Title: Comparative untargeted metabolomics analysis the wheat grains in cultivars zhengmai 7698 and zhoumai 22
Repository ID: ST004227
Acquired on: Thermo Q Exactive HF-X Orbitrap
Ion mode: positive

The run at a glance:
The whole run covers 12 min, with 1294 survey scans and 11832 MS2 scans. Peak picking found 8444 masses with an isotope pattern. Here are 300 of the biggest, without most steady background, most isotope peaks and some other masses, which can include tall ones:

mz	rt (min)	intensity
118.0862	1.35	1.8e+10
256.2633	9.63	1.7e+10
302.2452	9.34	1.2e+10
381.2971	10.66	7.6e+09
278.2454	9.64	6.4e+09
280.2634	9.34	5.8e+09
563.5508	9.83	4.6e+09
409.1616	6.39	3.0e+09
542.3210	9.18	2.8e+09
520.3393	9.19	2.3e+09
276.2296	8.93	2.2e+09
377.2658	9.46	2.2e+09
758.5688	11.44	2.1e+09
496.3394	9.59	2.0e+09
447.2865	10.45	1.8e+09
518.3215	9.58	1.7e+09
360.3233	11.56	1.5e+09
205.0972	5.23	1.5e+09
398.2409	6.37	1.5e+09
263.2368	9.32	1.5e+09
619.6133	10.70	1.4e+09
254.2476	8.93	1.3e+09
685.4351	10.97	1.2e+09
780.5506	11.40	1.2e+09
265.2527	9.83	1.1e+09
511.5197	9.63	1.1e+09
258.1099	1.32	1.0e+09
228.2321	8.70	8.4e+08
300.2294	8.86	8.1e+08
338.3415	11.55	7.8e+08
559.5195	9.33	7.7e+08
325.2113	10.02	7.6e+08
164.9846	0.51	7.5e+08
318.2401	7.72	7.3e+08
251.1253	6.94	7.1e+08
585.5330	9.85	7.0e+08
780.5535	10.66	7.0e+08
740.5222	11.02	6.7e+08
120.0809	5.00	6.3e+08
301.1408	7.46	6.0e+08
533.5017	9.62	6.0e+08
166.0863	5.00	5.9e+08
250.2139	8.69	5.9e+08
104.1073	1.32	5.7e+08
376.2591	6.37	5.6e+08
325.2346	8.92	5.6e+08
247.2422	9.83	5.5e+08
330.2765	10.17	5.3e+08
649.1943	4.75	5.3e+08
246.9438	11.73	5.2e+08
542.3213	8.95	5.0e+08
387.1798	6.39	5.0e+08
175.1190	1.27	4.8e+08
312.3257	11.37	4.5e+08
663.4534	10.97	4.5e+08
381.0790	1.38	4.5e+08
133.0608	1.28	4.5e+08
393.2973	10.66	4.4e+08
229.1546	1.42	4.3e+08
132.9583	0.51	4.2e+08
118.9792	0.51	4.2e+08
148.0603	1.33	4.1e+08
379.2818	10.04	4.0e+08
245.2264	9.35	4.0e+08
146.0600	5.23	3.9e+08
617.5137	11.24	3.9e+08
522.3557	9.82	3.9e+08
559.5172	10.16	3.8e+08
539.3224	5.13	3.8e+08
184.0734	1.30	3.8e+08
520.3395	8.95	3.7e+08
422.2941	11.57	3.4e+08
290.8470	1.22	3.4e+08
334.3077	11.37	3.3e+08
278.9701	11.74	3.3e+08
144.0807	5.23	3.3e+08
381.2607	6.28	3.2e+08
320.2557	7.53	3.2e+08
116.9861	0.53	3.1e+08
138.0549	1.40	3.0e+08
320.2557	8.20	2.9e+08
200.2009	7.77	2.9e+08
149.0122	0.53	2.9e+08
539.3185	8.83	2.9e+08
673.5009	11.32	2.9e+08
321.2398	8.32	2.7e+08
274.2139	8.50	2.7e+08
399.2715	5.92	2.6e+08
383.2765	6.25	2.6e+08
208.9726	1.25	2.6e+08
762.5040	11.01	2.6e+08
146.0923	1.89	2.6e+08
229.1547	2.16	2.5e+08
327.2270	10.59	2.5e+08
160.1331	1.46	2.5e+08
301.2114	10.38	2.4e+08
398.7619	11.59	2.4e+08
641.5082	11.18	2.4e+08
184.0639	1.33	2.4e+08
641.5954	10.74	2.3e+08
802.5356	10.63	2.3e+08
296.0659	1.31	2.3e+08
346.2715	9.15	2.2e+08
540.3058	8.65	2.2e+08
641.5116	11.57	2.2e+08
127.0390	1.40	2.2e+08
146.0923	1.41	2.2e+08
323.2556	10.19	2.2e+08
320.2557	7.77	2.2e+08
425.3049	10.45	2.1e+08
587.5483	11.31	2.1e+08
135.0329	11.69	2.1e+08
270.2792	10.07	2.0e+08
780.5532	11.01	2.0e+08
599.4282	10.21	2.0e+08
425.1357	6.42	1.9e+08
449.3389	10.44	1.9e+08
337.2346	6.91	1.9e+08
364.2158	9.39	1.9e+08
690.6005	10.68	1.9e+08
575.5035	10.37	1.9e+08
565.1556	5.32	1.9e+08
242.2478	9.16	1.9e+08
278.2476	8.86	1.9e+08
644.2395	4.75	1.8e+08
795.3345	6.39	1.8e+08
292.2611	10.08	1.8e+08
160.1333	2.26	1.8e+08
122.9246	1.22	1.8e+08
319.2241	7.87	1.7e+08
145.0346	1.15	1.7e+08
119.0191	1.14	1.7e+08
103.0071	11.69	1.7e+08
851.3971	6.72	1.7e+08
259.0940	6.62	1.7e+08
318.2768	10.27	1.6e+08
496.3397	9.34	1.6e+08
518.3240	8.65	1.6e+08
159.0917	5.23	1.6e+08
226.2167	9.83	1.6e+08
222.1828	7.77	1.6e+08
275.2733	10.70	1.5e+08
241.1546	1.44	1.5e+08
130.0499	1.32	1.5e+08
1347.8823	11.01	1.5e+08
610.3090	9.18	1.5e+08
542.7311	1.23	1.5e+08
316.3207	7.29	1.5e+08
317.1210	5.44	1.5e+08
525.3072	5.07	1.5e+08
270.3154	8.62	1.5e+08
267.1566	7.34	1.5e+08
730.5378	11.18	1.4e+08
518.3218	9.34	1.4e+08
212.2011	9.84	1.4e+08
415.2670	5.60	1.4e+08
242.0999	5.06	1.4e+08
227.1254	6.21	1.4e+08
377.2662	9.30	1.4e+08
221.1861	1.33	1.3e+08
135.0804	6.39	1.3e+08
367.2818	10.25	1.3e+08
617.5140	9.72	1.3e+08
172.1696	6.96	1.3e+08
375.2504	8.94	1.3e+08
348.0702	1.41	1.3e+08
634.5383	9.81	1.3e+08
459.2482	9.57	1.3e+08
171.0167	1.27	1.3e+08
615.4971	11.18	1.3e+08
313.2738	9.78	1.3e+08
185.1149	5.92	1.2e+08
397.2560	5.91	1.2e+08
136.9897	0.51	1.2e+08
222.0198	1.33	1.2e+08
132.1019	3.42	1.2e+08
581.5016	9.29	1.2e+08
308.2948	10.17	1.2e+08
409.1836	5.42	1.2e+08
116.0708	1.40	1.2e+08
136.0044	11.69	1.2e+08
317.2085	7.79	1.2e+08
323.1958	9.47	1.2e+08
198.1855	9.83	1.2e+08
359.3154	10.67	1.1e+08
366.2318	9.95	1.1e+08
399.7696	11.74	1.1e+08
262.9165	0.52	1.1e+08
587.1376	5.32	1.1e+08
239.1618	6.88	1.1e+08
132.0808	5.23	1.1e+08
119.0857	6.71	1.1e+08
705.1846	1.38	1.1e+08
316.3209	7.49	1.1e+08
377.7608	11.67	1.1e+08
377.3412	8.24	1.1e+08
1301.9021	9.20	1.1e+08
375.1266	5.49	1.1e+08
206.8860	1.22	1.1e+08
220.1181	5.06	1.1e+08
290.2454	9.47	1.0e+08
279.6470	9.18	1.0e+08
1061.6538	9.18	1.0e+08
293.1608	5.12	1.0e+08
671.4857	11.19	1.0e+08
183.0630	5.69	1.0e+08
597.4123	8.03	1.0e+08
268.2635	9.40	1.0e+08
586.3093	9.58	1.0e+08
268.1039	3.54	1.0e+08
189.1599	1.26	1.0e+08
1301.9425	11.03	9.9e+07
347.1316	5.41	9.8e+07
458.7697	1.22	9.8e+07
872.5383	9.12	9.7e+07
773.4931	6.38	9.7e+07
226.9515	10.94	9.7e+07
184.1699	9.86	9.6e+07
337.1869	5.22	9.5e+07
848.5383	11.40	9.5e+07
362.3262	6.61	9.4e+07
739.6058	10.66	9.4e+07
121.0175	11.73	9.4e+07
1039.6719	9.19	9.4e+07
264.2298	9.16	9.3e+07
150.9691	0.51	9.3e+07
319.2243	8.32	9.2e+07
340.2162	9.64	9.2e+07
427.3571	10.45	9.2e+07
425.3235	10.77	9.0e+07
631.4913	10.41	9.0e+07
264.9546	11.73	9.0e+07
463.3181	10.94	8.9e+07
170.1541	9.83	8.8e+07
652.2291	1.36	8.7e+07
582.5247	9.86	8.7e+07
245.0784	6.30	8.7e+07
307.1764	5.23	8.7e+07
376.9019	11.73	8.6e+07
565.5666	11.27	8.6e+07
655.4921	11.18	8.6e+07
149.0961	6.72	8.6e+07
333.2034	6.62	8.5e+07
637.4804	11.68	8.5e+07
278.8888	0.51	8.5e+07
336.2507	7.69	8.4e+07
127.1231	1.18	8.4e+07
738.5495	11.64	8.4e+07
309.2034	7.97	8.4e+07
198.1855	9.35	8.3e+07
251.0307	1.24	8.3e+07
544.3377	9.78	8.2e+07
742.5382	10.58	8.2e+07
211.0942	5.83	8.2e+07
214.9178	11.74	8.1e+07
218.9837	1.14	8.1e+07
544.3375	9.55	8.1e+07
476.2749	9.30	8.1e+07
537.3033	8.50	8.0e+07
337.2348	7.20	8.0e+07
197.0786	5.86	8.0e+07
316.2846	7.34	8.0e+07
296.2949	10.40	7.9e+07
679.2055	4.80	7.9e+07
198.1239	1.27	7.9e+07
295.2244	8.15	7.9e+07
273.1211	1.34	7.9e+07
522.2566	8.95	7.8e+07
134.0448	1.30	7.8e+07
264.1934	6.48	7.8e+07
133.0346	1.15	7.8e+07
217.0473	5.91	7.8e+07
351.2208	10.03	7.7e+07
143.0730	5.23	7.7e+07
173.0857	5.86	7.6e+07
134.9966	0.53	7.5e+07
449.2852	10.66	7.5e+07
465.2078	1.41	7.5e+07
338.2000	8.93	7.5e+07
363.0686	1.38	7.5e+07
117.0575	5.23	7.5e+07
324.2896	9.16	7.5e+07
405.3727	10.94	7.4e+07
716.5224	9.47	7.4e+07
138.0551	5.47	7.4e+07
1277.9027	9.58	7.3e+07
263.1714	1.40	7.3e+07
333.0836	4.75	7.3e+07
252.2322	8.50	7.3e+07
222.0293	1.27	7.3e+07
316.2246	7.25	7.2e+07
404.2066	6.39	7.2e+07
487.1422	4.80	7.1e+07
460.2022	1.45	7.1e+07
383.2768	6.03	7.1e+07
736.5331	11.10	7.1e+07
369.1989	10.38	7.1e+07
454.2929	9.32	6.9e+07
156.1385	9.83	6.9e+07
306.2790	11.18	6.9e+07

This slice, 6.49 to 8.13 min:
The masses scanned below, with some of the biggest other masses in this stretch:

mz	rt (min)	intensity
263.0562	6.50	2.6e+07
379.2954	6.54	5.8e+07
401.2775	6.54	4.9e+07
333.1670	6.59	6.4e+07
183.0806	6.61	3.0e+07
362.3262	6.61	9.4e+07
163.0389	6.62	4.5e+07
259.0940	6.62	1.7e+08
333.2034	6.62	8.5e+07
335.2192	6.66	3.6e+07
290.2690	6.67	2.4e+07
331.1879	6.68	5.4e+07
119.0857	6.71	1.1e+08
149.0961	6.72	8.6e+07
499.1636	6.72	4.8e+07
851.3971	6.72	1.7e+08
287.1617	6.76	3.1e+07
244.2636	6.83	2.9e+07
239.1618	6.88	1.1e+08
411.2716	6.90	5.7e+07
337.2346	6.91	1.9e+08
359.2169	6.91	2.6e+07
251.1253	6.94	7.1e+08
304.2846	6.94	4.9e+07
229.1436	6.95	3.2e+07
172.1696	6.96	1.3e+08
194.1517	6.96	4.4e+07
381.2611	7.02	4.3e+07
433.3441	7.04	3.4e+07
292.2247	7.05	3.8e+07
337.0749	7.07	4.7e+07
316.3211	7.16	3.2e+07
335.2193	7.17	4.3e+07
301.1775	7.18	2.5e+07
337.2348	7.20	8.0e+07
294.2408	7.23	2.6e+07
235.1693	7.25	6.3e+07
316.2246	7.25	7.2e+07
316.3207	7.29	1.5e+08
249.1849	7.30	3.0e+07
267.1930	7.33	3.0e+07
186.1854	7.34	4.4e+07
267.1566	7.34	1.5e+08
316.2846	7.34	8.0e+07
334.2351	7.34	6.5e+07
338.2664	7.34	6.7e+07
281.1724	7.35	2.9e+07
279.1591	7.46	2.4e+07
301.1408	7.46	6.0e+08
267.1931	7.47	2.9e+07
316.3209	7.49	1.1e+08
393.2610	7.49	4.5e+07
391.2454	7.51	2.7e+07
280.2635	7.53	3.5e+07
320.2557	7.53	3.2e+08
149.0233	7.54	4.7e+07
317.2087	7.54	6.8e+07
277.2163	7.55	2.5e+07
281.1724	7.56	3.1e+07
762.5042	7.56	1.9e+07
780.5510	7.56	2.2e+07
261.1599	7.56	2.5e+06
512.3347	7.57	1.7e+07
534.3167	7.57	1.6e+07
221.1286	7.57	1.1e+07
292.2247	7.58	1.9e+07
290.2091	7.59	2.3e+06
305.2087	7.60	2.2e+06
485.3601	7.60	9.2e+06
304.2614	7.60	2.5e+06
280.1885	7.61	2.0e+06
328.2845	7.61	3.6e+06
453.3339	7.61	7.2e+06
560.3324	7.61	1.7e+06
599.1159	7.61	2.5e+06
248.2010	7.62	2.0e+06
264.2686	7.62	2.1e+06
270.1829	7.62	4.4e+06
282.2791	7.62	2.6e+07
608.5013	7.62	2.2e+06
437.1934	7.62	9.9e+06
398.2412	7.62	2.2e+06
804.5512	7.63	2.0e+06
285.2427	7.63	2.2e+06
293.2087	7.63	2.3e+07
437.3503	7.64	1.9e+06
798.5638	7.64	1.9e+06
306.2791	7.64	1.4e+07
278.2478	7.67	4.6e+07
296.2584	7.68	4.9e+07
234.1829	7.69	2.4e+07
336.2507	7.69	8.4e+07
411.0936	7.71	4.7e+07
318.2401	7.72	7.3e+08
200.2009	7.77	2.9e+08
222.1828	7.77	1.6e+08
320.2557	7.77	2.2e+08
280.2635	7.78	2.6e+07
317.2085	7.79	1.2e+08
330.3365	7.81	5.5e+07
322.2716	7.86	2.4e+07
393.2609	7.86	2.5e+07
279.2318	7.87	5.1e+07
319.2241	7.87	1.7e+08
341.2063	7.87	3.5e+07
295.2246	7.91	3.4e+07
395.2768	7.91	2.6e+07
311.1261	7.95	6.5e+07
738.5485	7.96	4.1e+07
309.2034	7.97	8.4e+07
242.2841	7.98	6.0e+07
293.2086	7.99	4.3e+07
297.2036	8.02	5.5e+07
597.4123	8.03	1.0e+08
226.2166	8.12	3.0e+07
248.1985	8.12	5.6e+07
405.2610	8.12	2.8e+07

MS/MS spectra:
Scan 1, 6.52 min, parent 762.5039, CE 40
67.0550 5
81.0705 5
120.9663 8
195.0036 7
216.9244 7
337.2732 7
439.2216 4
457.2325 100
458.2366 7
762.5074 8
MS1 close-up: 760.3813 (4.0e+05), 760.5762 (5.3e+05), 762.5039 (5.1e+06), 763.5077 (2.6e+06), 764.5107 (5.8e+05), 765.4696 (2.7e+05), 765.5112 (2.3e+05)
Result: Tentatively LNAPE 18:2/N-18:2, CCCCCC=CCC=CCCCCCCCC(=O)NCCOP(=O)(O)OCC(O)COC(=O)CCCCCCCC=CCC=CCCCCC or a related isomer (C41H74NO8P, [M+Na]+). Likely class: Glycerophospholipids.
Peaks: 762.5074: C41H74NNaO8P+ precursor | 457.2325: C21H39NaO7P+ | 337.2732: C19H38NaO3+ | 195.0036: C3H9NaO6P+ | 81.0705: C6H9+ | 67.0550: C5H7+

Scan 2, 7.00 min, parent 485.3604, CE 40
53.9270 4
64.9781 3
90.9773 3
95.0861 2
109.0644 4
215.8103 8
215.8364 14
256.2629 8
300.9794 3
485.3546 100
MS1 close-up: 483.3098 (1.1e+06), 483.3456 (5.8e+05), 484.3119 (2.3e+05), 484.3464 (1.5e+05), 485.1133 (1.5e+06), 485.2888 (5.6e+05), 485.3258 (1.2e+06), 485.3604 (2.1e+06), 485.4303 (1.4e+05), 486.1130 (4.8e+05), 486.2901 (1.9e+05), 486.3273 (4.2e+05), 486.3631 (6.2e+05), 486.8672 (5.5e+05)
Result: Small ions: 95.0861 C7H11+. The spectrum may be mixed.

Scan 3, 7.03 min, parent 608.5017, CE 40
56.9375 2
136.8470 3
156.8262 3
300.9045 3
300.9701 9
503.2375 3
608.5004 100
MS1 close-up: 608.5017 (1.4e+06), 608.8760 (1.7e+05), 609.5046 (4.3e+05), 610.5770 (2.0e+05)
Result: Likely inorganic or metal-containing ion.

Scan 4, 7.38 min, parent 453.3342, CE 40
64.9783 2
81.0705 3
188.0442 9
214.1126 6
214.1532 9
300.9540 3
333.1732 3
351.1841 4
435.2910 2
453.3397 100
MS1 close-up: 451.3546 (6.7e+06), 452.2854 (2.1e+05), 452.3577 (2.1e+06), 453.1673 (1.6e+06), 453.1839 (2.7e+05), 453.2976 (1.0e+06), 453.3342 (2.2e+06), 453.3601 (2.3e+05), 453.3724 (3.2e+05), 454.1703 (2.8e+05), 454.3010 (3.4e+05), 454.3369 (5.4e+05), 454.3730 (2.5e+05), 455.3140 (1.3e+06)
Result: Small ions: 81.0705 C6H9+. The spectrum may be mixed.

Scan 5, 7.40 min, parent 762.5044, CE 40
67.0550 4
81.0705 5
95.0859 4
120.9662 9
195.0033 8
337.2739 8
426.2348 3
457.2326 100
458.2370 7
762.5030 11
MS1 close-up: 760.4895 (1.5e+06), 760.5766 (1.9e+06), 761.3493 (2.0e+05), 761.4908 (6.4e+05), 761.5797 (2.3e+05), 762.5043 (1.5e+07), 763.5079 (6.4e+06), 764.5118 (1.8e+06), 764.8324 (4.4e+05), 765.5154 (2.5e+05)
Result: Tentatively LNAPE 18:2/N-18:2, CCCCCC=CCC=CCCCCCCCC(=O)NCCOP(=O)(O)OCC(O)COC(=O)CCCCCCCC=CCC=CCCCCC or a related isomer (C41H74NO8P, [M+Na]+). Likely class: Glycerophospholipids.
Peaks: 762.5030: C41H74NNaO8P+ precursor | 457.2326: C21H39NaO7P+ | 337.2739: C21H37O3+ | 195.0033: C3H9NaO6P+ | 95.0859: C7H11+ | 81.0705: C6H9+ | 67.0550: C5H7+

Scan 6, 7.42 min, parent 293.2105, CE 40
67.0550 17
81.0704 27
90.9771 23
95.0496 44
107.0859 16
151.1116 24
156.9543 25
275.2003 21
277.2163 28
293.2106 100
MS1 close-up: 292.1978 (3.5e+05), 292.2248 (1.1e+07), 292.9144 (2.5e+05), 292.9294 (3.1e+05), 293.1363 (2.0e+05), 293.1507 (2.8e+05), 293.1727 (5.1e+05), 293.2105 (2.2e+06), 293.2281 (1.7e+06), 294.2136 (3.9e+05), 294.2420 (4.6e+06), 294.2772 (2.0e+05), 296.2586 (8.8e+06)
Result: Ion formula C18H29O3+; adduct and structure open. This scan alone may not settle the call. The spectrum may be mixed.
Peaks: 293.2106: C18H29O3+ precursor | 275.2003: C18H27O2+ (loss of H2O) | 151.1116: C10H15O+ | 107.0859: C8H11+ | 95.0496: C6H7O+ | 81.0704: C6H9+ | 67.0550: C5H7+

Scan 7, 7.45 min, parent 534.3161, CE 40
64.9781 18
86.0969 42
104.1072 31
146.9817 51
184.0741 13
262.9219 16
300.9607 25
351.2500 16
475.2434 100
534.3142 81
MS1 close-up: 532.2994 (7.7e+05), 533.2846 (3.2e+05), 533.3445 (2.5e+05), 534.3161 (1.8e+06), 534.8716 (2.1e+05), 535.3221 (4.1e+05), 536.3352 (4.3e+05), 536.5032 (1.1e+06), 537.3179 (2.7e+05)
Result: Mass differences fit C3H9N to 475.2434. Small ions: 104.1072 C5H14NO+, 86.0969 C5H12N+. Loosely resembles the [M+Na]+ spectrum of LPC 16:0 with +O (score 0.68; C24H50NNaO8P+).

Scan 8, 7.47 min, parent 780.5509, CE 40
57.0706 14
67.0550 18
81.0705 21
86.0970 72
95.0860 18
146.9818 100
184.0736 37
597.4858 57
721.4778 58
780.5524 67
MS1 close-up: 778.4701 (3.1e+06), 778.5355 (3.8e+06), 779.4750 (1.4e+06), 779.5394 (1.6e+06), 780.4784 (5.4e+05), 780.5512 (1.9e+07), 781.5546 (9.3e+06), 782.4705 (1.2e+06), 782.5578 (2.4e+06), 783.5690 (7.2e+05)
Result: Ion formula C42H80NNaO8P+; adduct and structure open. Likely class: Glycerophospholipids.
Peaks: 780.5524: C42H80NNaO8P+ precursor | 721.4778: C39H71NaO8P+ (loss of C3H9N) | 146.9818: C2H5NaO4P+ | 95.0860: C7H11+ | 86.0970: C5H12N+ | 81.0705: C6H9+ | 67.0550: C5H7+ | 57.0706: C4H9+

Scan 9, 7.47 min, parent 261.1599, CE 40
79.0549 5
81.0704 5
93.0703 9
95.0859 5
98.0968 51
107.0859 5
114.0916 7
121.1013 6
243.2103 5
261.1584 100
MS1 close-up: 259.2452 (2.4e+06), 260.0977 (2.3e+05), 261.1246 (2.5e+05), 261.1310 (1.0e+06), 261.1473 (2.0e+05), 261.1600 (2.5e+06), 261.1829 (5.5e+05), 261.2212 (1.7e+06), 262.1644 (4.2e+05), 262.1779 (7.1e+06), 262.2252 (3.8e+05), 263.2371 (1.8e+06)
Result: Candidate ion formulas, none certain: C15H21N2O2+, score 0.94. If right, neutral C15H20N2O2, [M+H]+. If C15H21N2O2+: fragments: 121.1013 C9H13+, 114.0916 C6H12NO+, 107.0859 C8H11+, 98.0968 C6H12N+, 95.0859 C7H11+, 93.0703 C7H9+, 81.0704 C6H9+, 79.0549 C6H7+. The spectrum may be mixed.

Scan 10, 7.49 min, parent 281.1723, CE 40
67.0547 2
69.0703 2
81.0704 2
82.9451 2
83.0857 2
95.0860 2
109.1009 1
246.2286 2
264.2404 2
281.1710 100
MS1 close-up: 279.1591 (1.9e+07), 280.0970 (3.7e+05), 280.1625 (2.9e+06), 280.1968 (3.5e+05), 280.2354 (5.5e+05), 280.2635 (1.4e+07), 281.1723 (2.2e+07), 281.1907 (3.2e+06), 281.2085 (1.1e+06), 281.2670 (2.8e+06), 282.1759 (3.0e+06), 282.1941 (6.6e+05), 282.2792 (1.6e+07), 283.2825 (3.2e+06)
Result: Small ions: 109.1009 C8H13+, 95.0860 C7H11+, 83.0857 C6H11+, 81.0704 C6H9+, 69.0703 C5H9+, 67.0547 C5H7+.

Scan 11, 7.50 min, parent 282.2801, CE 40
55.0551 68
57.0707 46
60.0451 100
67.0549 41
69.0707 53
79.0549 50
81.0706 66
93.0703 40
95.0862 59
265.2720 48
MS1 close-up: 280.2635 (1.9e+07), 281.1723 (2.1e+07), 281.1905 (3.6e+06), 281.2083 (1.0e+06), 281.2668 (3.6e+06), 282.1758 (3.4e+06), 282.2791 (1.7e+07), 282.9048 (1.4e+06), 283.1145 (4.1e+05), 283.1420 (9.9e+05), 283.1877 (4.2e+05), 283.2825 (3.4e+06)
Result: Tentative composition C18H36NO+.
Peaks: 95.0862: C7H11+ | 93.0703: C7H9+ | 81.0706: C6H9+ | 79.0549: C6H7+ | 69.0707: C5H9+ | 67.0549: C5H7+ | 60.0451: C2H6NO+ | 57.0707: C4H9+ | 55.0551: C4H7+
Possible structures for C18H35NO [M+H]+ (probability): 2-aminooctadeca-4,8-dien-1-ol, CCCCCCCCCC=CCCC=CCC(N)CO: 31% | not listed: 69%

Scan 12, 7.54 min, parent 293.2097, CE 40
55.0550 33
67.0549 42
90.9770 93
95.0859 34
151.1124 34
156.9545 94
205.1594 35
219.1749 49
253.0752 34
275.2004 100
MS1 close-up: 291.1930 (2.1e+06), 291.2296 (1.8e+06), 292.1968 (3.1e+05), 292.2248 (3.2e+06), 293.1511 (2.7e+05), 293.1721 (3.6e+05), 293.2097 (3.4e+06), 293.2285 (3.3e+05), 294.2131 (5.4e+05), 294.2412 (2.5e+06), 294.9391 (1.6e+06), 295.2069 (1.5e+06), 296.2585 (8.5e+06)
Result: Mass differences fit H2O to 275.2004. Small ions: 95.0859 C7H11+, 67.0549 C5H7+, 55.0550 C4H7+.

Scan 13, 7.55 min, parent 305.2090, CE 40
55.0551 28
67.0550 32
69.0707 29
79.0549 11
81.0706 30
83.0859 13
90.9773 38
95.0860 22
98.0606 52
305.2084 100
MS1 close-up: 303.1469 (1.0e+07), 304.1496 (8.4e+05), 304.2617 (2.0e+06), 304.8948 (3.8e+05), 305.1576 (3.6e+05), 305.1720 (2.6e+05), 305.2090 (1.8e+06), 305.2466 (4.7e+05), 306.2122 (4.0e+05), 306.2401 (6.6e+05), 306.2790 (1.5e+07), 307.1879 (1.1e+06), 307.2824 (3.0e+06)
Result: Small ions: 98.0606 C5H8NO+, 95.0860 C7H11+, 83.0859 C6H11+, 81.0706 C6H9+, 79.0549 C6H7+, 69.0707 C5H9+, 67.0550 C5H7+, 55.0551 C4H7+.

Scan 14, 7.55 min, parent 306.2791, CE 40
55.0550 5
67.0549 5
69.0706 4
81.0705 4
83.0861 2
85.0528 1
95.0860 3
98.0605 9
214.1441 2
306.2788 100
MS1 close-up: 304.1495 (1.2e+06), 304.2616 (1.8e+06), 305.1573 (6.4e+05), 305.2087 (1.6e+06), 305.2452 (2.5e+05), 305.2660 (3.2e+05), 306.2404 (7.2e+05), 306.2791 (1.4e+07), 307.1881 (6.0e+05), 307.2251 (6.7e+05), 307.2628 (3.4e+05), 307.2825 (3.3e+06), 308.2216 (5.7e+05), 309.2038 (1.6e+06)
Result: Ion formula C20H36NO+; adduct and structure open. Possibly formed in the source.
Peaks: 306.2788: C20H36NO+ precursor | 98.0605: C5H8NO+ | 95.0860: C7H11+ | 83.0861: C6H11+ | 81.0705: C6H9+ | 69.0706: C5H9+ | 67.0549: C5H7+ | 55.0550: C4H7+

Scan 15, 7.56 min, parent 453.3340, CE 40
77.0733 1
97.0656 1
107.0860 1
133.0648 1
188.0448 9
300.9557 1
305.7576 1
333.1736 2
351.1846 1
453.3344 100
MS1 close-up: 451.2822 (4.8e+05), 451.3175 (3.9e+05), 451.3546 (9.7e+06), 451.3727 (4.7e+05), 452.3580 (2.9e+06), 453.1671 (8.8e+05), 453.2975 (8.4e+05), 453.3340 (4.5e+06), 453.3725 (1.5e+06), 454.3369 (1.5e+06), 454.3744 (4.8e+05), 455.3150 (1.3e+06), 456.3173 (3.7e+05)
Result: Small ions: 107.0860 C8H11+, 97.0656 C6H9O+.

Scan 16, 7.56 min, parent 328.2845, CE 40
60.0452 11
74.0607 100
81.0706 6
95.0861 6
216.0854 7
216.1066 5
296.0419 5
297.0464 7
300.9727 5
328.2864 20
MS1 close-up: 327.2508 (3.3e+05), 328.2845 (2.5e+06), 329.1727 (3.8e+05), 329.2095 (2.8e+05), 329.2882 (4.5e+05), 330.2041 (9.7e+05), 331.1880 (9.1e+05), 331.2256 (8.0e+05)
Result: Ion formula C19H38NO3+; adduct and structure open.
Peaks: 328.2864: C19H38NO3+ precursor | 95.0861: C7H11+ | 81.0706: C6H9+ | 74.0607: C3H8NO+ | 60.0452: C2H6NO+

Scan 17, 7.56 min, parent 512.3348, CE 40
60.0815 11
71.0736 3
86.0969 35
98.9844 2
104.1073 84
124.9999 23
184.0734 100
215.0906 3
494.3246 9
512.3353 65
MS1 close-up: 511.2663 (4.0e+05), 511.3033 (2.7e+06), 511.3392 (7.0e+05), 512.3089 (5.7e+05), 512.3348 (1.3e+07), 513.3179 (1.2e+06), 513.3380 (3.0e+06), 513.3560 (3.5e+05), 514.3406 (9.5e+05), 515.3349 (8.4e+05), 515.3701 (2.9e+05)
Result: A weak lead: LPC 16:0;O, C24H50NO8P, [M+H]+.
Peaks: 512.3353: C24H51NO8P+ precursor | 494.3246: C24H49NO7P+ (loss of H2O) | 184.0734: C5H15NO4P+ | 124.9999: C2H6O4P+ | 104.1073: C5H14NO+ | 86.0969: C5H12N+ | 60.0815: C3H10N+

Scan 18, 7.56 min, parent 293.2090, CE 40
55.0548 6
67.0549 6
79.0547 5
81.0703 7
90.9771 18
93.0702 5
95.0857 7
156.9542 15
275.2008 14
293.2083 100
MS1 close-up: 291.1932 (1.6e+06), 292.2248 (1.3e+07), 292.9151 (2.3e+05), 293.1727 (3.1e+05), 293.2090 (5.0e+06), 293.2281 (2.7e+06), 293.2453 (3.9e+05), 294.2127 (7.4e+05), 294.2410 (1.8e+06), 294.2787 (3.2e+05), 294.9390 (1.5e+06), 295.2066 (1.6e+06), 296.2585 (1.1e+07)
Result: Small ions: 95.0857 C7H11+, 93.0702 C7H9+, 81.0703 C6H9+, 79.0547 C6H7+, 67.0549 C5H7+, 55.0548 C4H7+.

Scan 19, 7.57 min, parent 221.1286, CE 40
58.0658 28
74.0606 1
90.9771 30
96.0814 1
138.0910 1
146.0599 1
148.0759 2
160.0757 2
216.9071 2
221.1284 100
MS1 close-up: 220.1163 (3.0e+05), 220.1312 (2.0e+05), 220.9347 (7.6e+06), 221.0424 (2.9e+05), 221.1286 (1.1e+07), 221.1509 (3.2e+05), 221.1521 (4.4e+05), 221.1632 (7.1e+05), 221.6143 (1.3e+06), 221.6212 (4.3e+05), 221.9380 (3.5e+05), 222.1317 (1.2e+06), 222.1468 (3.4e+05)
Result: Ion formula C12H17N2O2+; adduct and structure open. The spectrum may be mixed.

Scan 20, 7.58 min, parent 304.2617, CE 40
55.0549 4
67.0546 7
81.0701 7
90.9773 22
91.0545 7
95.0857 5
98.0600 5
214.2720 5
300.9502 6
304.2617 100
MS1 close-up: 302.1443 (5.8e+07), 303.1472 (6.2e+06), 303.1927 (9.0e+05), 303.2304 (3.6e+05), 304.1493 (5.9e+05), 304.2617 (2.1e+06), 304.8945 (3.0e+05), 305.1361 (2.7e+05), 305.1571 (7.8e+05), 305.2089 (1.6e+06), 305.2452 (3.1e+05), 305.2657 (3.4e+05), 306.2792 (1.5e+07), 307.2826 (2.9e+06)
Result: Tentative composition C18H35NNaO+. Another ion of the same compound would help confirm this.
Peaks: 304.2617: C18H35NNaO+ precursor | 98.0600: C5H8NO+ | 95.0857: C7H11+ | 91.0545: C7H7+ | 81.0701: C6H9+ | 67.0546: C5H7+ | 55.0549: C4H7+

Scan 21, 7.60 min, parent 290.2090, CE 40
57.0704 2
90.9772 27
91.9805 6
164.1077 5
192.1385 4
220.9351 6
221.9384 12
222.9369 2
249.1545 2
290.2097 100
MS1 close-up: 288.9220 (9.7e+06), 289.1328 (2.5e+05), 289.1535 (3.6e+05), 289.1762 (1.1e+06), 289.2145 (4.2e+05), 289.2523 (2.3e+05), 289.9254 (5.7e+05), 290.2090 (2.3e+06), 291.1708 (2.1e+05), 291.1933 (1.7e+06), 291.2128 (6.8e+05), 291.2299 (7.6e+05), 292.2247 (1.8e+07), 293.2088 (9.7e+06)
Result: Small ions: 57.0704 C4H9+.

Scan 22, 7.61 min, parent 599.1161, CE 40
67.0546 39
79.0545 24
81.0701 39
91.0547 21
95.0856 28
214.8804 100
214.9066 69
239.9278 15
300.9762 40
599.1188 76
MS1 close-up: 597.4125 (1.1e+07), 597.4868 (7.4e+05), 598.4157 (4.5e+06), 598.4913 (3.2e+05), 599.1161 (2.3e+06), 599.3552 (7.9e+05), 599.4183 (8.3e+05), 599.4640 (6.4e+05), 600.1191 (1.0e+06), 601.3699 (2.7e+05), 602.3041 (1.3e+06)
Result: Small ions: 95.0856 C7H11+, 91.0547 C7H7+, 81.0701 C6H9+, 79.0545 C6H7+, 67.0546 C5H7+. The spectrum may be mixed.

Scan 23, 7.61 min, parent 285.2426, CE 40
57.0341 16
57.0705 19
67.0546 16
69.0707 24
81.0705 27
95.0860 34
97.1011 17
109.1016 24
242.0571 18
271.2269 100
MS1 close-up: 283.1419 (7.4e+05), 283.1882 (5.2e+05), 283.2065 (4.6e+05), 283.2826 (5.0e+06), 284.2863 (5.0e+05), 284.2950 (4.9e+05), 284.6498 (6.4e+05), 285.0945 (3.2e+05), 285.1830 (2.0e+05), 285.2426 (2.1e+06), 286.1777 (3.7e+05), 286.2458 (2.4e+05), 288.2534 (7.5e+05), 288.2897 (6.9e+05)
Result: Ion C17H33O3+, likely [M+H]+ of C17H32O3; structure open.
Peaks: 271.2269: C16H31O3+ (loss of CH2) | 109.1016: C8H13+ | 97.1011: C7H13+ | 95.0860: C7H11+ | 81.0705: C6H9+ | 69.0707: C5H9+ | 67.0546: C5H7+ | 57.0705: C4H9+ | 57.0341: C3H5O+
Possible structures for C17H32O3 [M+H]+ (probability): methyl 12-oxohexadecanoate, CCCCC(=O)CCCCCCCCCCC(=O)OC: 10% | methyl 11-oxohexadecanoate, CCCCCC(=O)CCCCCCCCCC(=O)OC: 3% | not listed: 87%

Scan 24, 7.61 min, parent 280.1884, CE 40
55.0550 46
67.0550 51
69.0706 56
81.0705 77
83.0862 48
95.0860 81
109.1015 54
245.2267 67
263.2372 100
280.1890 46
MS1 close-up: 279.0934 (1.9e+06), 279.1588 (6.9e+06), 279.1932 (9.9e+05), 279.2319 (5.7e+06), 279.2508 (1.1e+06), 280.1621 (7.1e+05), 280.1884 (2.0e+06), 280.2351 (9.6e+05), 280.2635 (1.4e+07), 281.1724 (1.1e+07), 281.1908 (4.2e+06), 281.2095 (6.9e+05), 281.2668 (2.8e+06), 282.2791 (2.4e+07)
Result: Small ions: 109.1015 C8H13+, 95.0860 C7H11+, 83.0862 C6H11+, 81.0705 C6H9+, 69.0706 C5H9+, 67.0550 C5H7+, 55.0550 C4H7+. The spectrum may be mixed.

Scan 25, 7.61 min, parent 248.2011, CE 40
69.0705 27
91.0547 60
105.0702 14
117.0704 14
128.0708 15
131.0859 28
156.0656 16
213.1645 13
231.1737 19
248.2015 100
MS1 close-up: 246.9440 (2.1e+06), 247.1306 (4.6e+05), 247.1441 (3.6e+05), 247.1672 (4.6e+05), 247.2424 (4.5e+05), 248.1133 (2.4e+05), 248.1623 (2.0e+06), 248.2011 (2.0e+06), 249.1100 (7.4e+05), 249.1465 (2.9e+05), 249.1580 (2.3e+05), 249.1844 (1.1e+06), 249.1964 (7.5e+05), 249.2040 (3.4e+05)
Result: Ion C16H26NO+, likely [M+H]+ of C16H25NO; structure open. The spectrum may be mixed.
Peaks: 248.2015: C16H26NO+ precursor | 213.1645: C16H21+ (loss of H2O + NH3) | 131.0859: C10H11+ | 117.0704: C9H9+ | 105.0702: C8H9+ | 91.0547: C7H7+ | 69.0705: C5H9+
Possible structures for C16H25NO [M+H]+ (probability): 10-phenyldecanamide, NC(=O)CCCCCCCCCc1ccccc1: 39% | not listed: 61%

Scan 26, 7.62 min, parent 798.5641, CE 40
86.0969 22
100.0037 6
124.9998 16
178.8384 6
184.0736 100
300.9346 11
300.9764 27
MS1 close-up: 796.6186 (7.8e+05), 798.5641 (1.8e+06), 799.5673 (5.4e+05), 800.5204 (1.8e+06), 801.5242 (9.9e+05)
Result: [M+H]+ of PC 36:4;O, C44H80NO9P.
Peaks: 184.0736: C5H15NO4P+ | 124.9998: C2H6O4P+ | 100.0037: C3H2NO3+ | 86.0969: C5H12N+

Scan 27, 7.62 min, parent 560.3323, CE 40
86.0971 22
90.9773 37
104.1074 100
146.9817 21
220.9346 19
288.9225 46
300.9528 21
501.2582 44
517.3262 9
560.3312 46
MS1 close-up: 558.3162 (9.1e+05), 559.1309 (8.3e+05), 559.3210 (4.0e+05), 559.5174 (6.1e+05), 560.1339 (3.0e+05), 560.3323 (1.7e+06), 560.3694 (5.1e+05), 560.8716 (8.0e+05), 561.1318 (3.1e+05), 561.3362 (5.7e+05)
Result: A weak lead: LPC 18:1;O, C26H52NO8P, [M+Na]+.
Peaks: 560.3312: C26H52NNaO8P+ precursor | 517.3262: C25H51NaO7P+ (loss of HNCO) | 501.2582: C23H43NaO8P+ (loss of C3H9N) | 146.9817: C2H5NaO4P+ | 104.1074: C5H14NO+ | 86.0971: C5H12N+

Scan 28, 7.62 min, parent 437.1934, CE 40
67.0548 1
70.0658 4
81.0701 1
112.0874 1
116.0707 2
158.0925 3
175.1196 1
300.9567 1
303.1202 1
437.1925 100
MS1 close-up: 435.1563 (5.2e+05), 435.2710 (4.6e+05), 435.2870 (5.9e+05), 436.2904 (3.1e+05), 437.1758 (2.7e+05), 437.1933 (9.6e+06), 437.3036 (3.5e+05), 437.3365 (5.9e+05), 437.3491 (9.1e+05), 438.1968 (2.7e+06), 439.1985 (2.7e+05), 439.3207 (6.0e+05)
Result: Small ions: 158.0925 C6H12N3O2+, 116.0707 C5H10NO2+, 112.0874 C5H10N3+, 81.0701 C6H9+, 70.0658 C4H8N+, 67.0548 C5H7+. Candidate ion formulas, none certain: C22H25N6O4+, score 0.35.

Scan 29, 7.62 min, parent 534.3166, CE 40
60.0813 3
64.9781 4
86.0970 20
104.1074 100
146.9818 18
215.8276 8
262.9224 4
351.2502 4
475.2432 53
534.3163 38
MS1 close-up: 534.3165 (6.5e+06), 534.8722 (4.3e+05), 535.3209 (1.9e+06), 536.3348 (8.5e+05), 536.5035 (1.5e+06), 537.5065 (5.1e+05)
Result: Appears at about the same time as scan 17, and together they fit one molecule, C24H50NO8P, as [M+H]+ there and [M+Na]+ here. A weak lead: LPC 16:0;O, C24H50NO8P, [M+Na]+.
Peaks: 534.3163: C24H50NNaO8P+ precursor | 475.2432: C21H41NaO8P+ (loss of C3H9N) | 146.9818: C2H5NaO4P+ | 104.1074: C5H14NO+ | 86.0970: C5H12N+

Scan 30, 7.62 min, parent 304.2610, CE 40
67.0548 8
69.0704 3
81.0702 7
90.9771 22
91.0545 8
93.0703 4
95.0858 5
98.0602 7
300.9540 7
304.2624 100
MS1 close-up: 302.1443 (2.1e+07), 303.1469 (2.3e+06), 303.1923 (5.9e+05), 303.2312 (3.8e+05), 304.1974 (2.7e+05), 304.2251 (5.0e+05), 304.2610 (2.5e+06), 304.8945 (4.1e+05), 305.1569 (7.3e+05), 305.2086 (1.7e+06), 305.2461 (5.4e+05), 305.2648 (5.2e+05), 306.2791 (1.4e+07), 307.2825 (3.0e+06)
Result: Ion formula C18H35NNaO+; adduct and structure open. Another ion of the same compound would help confirm this.
Peaks: 304.2624: C18H35NNaO+ precursor | 98.0602: C5H8NO+ | 95.0858: C7H11+ | 93.0703: C7H9+ | 91.0545: C7H7+ | 81.0702: C6H9+ | 69.0704: C5H9+ | 67.0548: C5H7+

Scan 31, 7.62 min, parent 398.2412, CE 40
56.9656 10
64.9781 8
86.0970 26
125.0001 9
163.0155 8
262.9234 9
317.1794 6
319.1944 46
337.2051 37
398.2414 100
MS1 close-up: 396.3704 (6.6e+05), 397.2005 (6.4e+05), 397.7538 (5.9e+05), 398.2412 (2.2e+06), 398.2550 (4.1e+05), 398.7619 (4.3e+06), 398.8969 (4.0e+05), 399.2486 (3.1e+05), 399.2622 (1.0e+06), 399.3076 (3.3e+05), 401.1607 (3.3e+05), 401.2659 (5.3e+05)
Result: Small ions: 86.0970 C5H12N+. The spectrum may be mixed.

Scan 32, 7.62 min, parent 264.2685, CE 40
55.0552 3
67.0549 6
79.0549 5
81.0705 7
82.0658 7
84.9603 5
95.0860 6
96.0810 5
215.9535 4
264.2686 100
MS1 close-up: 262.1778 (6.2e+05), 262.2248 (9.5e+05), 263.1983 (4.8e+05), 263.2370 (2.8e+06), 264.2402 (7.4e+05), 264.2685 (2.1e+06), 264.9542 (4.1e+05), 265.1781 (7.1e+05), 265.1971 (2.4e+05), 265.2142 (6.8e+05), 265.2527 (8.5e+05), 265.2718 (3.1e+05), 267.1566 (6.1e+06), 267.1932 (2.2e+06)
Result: Ion formula C18H34N+; adduct and structure open.
Peaks: 264.2686: C18H34N+ precursor | 96.0810: C6H10N+ | 95.0860: C7H11+ | 82.0658: C5H8N+ | 81.0705: C6H9+ | 79.0549: C6H7+ | 67.0549: C5H7+ | 55.0552: C4H7+

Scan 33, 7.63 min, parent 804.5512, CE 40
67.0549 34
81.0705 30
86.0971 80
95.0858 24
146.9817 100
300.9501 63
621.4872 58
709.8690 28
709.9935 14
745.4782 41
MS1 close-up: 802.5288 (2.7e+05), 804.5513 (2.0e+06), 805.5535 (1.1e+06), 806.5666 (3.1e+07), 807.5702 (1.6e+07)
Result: Ion C44H80NNaO8P+, likely [M+Na]+ of C44H80NO8P; structure open. Likely class: Glycerophospholipids.
Peaks: 745.4782: C41H71NaO8P+ (loss of C3H9N) | 146.9817: C2H5NaO4P+ | 95.0858: C7H11+ | 86.0971: C5H12N+ | 81.0705: C6H9+ | 67.0549: C5H7+

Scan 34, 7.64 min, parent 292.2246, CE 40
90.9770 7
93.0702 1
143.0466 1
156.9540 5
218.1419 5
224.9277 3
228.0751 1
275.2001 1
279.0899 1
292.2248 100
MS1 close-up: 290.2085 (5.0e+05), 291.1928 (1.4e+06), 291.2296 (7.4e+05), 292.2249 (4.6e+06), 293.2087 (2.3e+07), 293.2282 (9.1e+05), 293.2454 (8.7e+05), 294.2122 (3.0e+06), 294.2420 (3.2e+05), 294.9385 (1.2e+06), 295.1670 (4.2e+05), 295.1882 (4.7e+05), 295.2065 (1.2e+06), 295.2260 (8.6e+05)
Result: No confident match or formula.

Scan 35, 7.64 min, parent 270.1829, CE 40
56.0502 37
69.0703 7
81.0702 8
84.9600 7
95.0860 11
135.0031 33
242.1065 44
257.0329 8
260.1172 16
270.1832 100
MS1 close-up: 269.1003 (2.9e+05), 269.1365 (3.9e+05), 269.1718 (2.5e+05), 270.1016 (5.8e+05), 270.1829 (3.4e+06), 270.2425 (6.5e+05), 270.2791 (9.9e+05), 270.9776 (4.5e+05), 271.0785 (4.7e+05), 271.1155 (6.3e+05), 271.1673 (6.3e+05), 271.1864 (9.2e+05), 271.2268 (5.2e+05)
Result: Comes out with scan 25, and the two masses fit one molecule, C16H25NO, as [M+H]+ there and [M+Na]+ here. That would make the ion C16H25NNaO+.

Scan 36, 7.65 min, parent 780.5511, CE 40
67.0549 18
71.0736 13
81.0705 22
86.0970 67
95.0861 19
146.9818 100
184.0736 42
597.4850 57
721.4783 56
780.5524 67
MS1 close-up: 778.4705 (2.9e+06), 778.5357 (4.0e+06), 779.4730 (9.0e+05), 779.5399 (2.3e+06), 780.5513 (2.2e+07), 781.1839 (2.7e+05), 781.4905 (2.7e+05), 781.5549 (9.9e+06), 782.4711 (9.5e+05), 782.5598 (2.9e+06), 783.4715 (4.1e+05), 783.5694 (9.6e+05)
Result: Ion formula C42H80NNaO8P+; adduct and structure open. Likely class: Glycerophospholipids.
Peaks: 780.5524: C42H80NNaO8P+ precursor | 721.4783: C39H71NaO8P+ (loss of C3H9N) | 146.9818: C2H5NaO4P+ | 95.0861: C7H11+ | 86.0970: C5H12N+ | 81.0705: C6H9+ | 67.0549: C5H7+

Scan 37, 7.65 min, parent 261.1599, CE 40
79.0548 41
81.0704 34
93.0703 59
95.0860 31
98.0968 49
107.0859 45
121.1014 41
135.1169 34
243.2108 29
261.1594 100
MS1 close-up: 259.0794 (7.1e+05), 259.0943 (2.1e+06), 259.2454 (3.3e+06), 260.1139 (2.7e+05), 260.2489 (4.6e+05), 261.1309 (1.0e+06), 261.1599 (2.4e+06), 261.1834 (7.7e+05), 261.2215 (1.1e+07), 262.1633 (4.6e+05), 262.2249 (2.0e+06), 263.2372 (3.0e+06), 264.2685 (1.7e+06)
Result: Ion C15H21N2O2+, likely [M+H]+ of C15H20N2O2; structure open. The spectrum may be mixed.
Peaks: 261.1594: C15H21N2O2+ precursor | 135.1169: C10H15+ | 121.1014: C9H13+ | 107.0859: C8H11+ | 98.0968: C6H12N+ | 95.0860: C7H11+ | 93.0703: C7H9+ | 81.0704: C6H9+ | 79.0548: C6H7+

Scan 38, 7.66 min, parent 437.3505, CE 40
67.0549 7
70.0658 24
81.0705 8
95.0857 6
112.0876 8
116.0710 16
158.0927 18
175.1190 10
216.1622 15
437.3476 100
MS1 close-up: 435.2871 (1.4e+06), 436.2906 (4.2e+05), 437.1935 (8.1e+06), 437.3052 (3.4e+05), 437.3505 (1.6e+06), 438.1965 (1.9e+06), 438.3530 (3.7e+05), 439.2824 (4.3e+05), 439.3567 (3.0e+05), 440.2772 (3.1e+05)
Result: Ion C24H45N4O3+, likely [M+H]+ of C24H44N4O3; structure open. Likely class: Carboxylic acids and derivatives.
Peaks: 437.3476: C24H45N4O3+ precursor | 216.1622: C14H20N2+• | 175.1190: C6H15N4O2+ | 158.0927: C6H12N3O2+ | 116.0710: C5H10NO2+ | 112.0876: C5H10N3+ | 95.0857: C7H11+ | 81.0705: C6H9+ | 70.0658: C4H8N+ | 67.0549: C5H7+

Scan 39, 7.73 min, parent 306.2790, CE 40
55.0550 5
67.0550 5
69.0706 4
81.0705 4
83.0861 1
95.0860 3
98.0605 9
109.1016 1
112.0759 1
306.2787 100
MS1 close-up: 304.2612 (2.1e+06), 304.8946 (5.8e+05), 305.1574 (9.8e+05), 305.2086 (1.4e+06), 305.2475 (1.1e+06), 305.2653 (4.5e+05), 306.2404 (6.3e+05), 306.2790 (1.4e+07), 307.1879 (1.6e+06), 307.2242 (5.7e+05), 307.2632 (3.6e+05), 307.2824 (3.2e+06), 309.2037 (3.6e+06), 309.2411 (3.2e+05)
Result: Ion formula C20H36NO+; adduct and structure open.
Peaks: 306.2787: C20H36NO+ precursor | 112.0759: C6H10NO+ | 109.1016: C8H13+ | 98.0605: C5H8NO+ | 95.0860: C7H11+ | 83.0861: C6H11+ | 81.0705: C6H9+ | 69.0706: C5H9+ | 67.0550: C5H7+ | 55.0550: C4H7+

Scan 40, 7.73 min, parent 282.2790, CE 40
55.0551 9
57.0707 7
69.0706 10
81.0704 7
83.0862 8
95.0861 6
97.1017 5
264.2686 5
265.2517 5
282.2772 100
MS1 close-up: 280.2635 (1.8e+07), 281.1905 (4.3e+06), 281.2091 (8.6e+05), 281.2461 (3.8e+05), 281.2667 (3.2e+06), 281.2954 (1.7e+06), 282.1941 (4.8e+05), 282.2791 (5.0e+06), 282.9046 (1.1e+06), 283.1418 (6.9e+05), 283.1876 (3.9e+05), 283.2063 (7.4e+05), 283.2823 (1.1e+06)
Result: C18H35NO, [M+H]+: FA 18:1 amide or an isomer (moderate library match). (fatty acid amide).
Peaks: 282.2772: C18H36NO+ precursor | 97.1017: C7H13+ | 95.0861: C7H11+ | 83.0862: C6H11+ | 81.0704: C6H9+ | 69.0706: C5H9+ | 57.0707: C4H9+ | 55.0551: C4H7+

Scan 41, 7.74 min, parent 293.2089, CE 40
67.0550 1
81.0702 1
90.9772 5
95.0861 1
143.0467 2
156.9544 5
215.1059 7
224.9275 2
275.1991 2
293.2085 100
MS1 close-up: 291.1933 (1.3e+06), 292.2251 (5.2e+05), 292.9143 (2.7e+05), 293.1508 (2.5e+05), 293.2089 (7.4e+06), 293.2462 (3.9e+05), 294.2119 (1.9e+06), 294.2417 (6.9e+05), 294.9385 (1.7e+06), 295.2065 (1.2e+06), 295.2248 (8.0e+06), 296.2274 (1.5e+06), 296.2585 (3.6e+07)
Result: Mass differences fit H2O to 275.1991. Small ions: 95.0861 C7H11+, 81.0702 C6H9+, 67.0550 C5H7+.

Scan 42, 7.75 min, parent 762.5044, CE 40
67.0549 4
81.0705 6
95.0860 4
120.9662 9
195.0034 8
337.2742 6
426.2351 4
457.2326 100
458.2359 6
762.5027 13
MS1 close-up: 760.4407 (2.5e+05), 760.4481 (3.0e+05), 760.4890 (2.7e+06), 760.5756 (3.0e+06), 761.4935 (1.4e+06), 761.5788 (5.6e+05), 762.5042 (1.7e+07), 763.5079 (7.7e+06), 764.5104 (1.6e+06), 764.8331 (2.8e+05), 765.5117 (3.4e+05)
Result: Tentatively LNAPE 18:2/N-18:2, CCCCCC=CCC=CCCCCCCCC(=O)NCCOP(=O)(O)OCC(O)COC(=O)CCCCCCCC=CCC=CCCCCC or a related isomer (C41H74NO8P, [M+Na]+). Likely class: Glycerophospholipids.
Peaks: 762.5027: C41H74NNaO8P+ precursor | 457.2326: C21H39NaO7P+ | 337.2742: C21H37O3+ | 195.0034: C3H9NaO6P+ | 95.0860: C7H11+ | 81.0705: C6H9+ | 67.0549: C5H7+

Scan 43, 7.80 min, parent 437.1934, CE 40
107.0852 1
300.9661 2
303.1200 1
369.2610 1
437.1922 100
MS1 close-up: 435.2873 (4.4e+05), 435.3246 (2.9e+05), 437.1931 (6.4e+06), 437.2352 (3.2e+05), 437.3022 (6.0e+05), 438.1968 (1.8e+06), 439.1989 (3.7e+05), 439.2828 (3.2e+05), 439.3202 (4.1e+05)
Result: Tentative composition C24H30NaO6+. This scan alone may not settle the call.

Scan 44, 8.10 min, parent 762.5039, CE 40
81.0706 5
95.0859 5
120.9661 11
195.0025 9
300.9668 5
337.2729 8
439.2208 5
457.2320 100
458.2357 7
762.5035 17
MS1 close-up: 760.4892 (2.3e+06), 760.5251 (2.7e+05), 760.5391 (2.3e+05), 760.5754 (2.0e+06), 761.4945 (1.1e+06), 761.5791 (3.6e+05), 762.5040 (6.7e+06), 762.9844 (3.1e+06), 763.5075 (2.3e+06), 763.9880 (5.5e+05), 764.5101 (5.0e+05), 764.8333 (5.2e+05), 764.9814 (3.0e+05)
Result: Tentatively LNAPE 18:2/N-18:2, CCCCCC=CCC=CCCCCCCCC(=O)NCCOP(=O)(O)OCC(O)COC(=O)CCCCCCCC=CCC=CCCCCC or a related isomer (C41H74NO8P, [M+Na]+). Likely class: Glycerophospholipids.
Peaks: 762.5035: C41H74NNaO8P+ precursor | 457.2320: C21H39NaO7P+ | 337.2729: C19H38NaO3+ | 195.0025: C3H9NaO6P+ | 95.0859: C7H11+ | 81.0706: C6H9+

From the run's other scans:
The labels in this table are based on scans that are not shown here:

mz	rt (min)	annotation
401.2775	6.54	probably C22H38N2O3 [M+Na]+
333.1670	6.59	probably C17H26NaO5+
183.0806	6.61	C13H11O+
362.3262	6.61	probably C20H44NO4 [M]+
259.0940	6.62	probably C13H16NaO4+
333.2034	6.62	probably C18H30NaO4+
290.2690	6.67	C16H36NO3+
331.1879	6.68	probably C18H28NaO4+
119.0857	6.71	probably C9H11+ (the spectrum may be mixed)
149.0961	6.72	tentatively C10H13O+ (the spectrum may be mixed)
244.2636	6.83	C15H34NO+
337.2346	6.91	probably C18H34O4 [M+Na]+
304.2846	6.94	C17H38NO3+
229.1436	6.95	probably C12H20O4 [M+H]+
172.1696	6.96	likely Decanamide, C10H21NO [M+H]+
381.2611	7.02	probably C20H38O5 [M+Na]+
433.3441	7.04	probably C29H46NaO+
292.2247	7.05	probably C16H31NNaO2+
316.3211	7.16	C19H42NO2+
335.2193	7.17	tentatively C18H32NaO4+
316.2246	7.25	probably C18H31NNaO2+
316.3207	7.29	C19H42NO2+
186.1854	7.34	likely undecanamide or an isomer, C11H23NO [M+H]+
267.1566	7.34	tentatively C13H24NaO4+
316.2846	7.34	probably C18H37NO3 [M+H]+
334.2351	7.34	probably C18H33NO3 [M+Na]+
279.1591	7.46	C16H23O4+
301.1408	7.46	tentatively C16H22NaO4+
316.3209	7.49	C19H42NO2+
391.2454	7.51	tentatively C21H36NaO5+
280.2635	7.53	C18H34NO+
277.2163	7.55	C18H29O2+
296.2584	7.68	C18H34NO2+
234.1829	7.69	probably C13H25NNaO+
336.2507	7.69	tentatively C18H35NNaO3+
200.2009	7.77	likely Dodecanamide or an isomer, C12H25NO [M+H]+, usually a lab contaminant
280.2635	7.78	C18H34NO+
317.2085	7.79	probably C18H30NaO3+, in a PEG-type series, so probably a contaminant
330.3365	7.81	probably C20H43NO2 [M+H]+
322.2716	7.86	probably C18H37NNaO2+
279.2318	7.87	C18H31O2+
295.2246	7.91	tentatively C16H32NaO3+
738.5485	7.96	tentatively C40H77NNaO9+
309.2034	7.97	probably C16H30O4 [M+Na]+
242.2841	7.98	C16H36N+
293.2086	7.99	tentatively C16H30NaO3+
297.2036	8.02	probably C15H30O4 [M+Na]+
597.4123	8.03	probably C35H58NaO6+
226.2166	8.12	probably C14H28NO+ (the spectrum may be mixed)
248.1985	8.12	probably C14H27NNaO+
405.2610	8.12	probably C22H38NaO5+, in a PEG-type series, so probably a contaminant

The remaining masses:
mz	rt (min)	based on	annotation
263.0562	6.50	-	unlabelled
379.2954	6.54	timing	probably [M+H]+ of the molecule that gives 401.2775 (C22H38N2O3)
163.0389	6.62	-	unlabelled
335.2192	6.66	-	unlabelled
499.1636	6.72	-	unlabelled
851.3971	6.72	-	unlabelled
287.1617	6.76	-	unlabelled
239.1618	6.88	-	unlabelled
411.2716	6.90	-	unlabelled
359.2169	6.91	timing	probably [M+2Na-H]+ of the molecule that gives 337.2346 (C18H34O4)
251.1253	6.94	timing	probably [M+Na]+ of the molecule that gives 229.1436 (C12H20O4)
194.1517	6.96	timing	probably [M+Na]+ of the molecule that gives 172.1696 (likely Decanamide)
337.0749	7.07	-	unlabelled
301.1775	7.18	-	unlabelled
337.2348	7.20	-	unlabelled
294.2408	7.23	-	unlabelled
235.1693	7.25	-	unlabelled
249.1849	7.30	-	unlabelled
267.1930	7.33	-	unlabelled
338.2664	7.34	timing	probably [M+Na]+ of the molecule that gives 316.2846 (C18H37NO3)
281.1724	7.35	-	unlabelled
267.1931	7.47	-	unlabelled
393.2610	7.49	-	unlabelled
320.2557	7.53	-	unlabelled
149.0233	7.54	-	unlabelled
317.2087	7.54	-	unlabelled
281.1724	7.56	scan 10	unlabelled
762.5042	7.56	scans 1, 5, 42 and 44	tentatively LNAPE 18:2/N-18:2 or an isomer, C41H74NO8P [M+Na]+
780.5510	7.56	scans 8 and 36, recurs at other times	C42H80NNaO8P+ (perhaps background, or a peak's tail)
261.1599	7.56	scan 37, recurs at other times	probably C15H20N2O2 [M+H]+ (the spectrum may be mixed) (perhaps background, or a peak's tail)
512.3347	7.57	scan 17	tentatively LPC 16:0;O, C24H50NO8P [M+H]+
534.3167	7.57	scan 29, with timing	probably [M+Na]+ of the molecule that gives 512.3347 (tentatively LPC 16:0;O)
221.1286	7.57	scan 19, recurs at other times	probably C12H17N2O2+ (the spectrum may be mixed) (perhaps background, or a peak's tail)
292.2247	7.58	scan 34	unlabelled
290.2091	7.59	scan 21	unlabelled
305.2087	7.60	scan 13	unlabelled
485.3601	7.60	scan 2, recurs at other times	unlabelled (perhaps background, or a peak's tail)
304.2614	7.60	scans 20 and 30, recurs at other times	tentatively C18H35NNaO+ (perhaps background, or a peak's tail)
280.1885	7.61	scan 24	unlabelled
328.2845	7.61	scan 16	C19H38NO3+
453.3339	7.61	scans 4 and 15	unlabelled
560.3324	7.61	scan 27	tentatively LPC 18:1;O, C26H52NO8P [M+Na]+
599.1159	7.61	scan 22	unlabelled
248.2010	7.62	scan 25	probably C16H25NO [M+H]+ (the spectrum may be mixed)
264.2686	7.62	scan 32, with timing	probably [M+H-H2O]+ of the molecule that gives 282.2791 (tentatively FA 18:1 amide or an isomer), usually a lab contaminant
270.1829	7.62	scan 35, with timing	probably [M+Na]+ of the molecule that gives 248.2010 (C16H25NO)
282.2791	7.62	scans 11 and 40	tentatively FA 18:1 amide or an isomer, C18H35NO [M+H]+, usually a lab contaminant
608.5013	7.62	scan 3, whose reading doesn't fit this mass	unlabelled
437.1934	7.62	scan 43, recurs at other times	tentatively C24H30NaO6+ (perhaps background, or a peak's tail)
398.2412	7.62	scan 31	unlabelled
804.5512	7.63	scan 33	probably C44H80NO8P [M+Na]+
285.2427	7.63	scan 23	probably C17H32O3 [M+H]+
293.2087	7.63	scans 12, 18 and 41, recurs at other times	unlabelled (perhaps background, or a peak's tail)
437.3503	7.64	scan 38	probably C24H44N4O3 [M+H]+
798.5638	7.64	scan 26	PC 36:4;O, C44H80NO9P [M+H]+
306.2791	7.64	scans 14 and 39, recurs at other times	C20H36NO+ (perhaps background, or a peak's tail)
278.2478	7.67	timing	probably [M+H-H2O]+ of the molecule that gives 296.2584 (C18H33NO2)
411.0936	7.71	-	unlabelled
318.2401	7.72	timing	probably [M+Na]+ of the molecule that gives 296.2584 (C18H33NO2)
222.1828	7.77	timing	probably [M+Na]+ of the molecule that gives 200.2009 (likely Dodecanamide or an isomer), usually a lab contaminant
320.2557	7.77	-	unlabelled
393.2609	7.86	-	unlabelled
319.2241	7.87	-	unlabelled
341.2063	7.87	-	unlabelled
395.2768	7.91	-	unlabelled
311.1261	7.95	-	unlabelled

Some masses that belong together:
- At 6.54 min, 2 masses probably come from one molecule, C22H38N2O3: 401.2775 [M+Na]+ and 379.2954 [M+H]+.
- At 6.91 min, 2 masses probably come from one molecule, C18H34O4: 337.2346 [M+Na]+ and 359.2169 [M+2Na-H]+.
- At 6.95 min, 2 masses probably come from one molecule, C12H20O4: 229.1436 [M+H]+ and 251.1253 [M+Na]+.
- At 6.96 min, 2 masses probably come from one molecule, likely Decanamide (C10H21NO): 172.1696 [M+H]+ and 194.1517 [M+Na]+.
- At 7.34 min, 2 masses probably come from one molecule, C18H37NO3: 316.2846 [M+H]+ and 338.2664 [M+Na]+.
- At 7.57 min, 2 masses probably come from one molecule, tentatively LPC 16:0;O (C24H50NO8P): 512.3347 [M+H]+ and 534.3167 [M+Na]+.
- At 7.62 min, 2 masses probably come from one molecule, tentatively FA 18:1 amide or an isomer (C18H35NO), usually a lab contaminant: 282.2791 [M+H]+ and 264.2686 [M+H-H2O]+.
- At 7.62 min, 2 masses probably come from one molecule, C16H25NO: 248.2010 [M+H]+ and 270.1829 [M+Na]+.
- At 7.68 min, 3 masses probably come from one molecule, C18H33NO2: 296.2584 [M+H]+, 318.2401 [M+Na]+ and 278.2478 [M+H-H2O]+.
- At 7.77 min, 2 masses probably come from one molecule, likely Dodecanamide or an isomer (C12H25NO), usually a lab contaminant: 200.2009 [M+H]+ and 222.1828 [M+Na]+.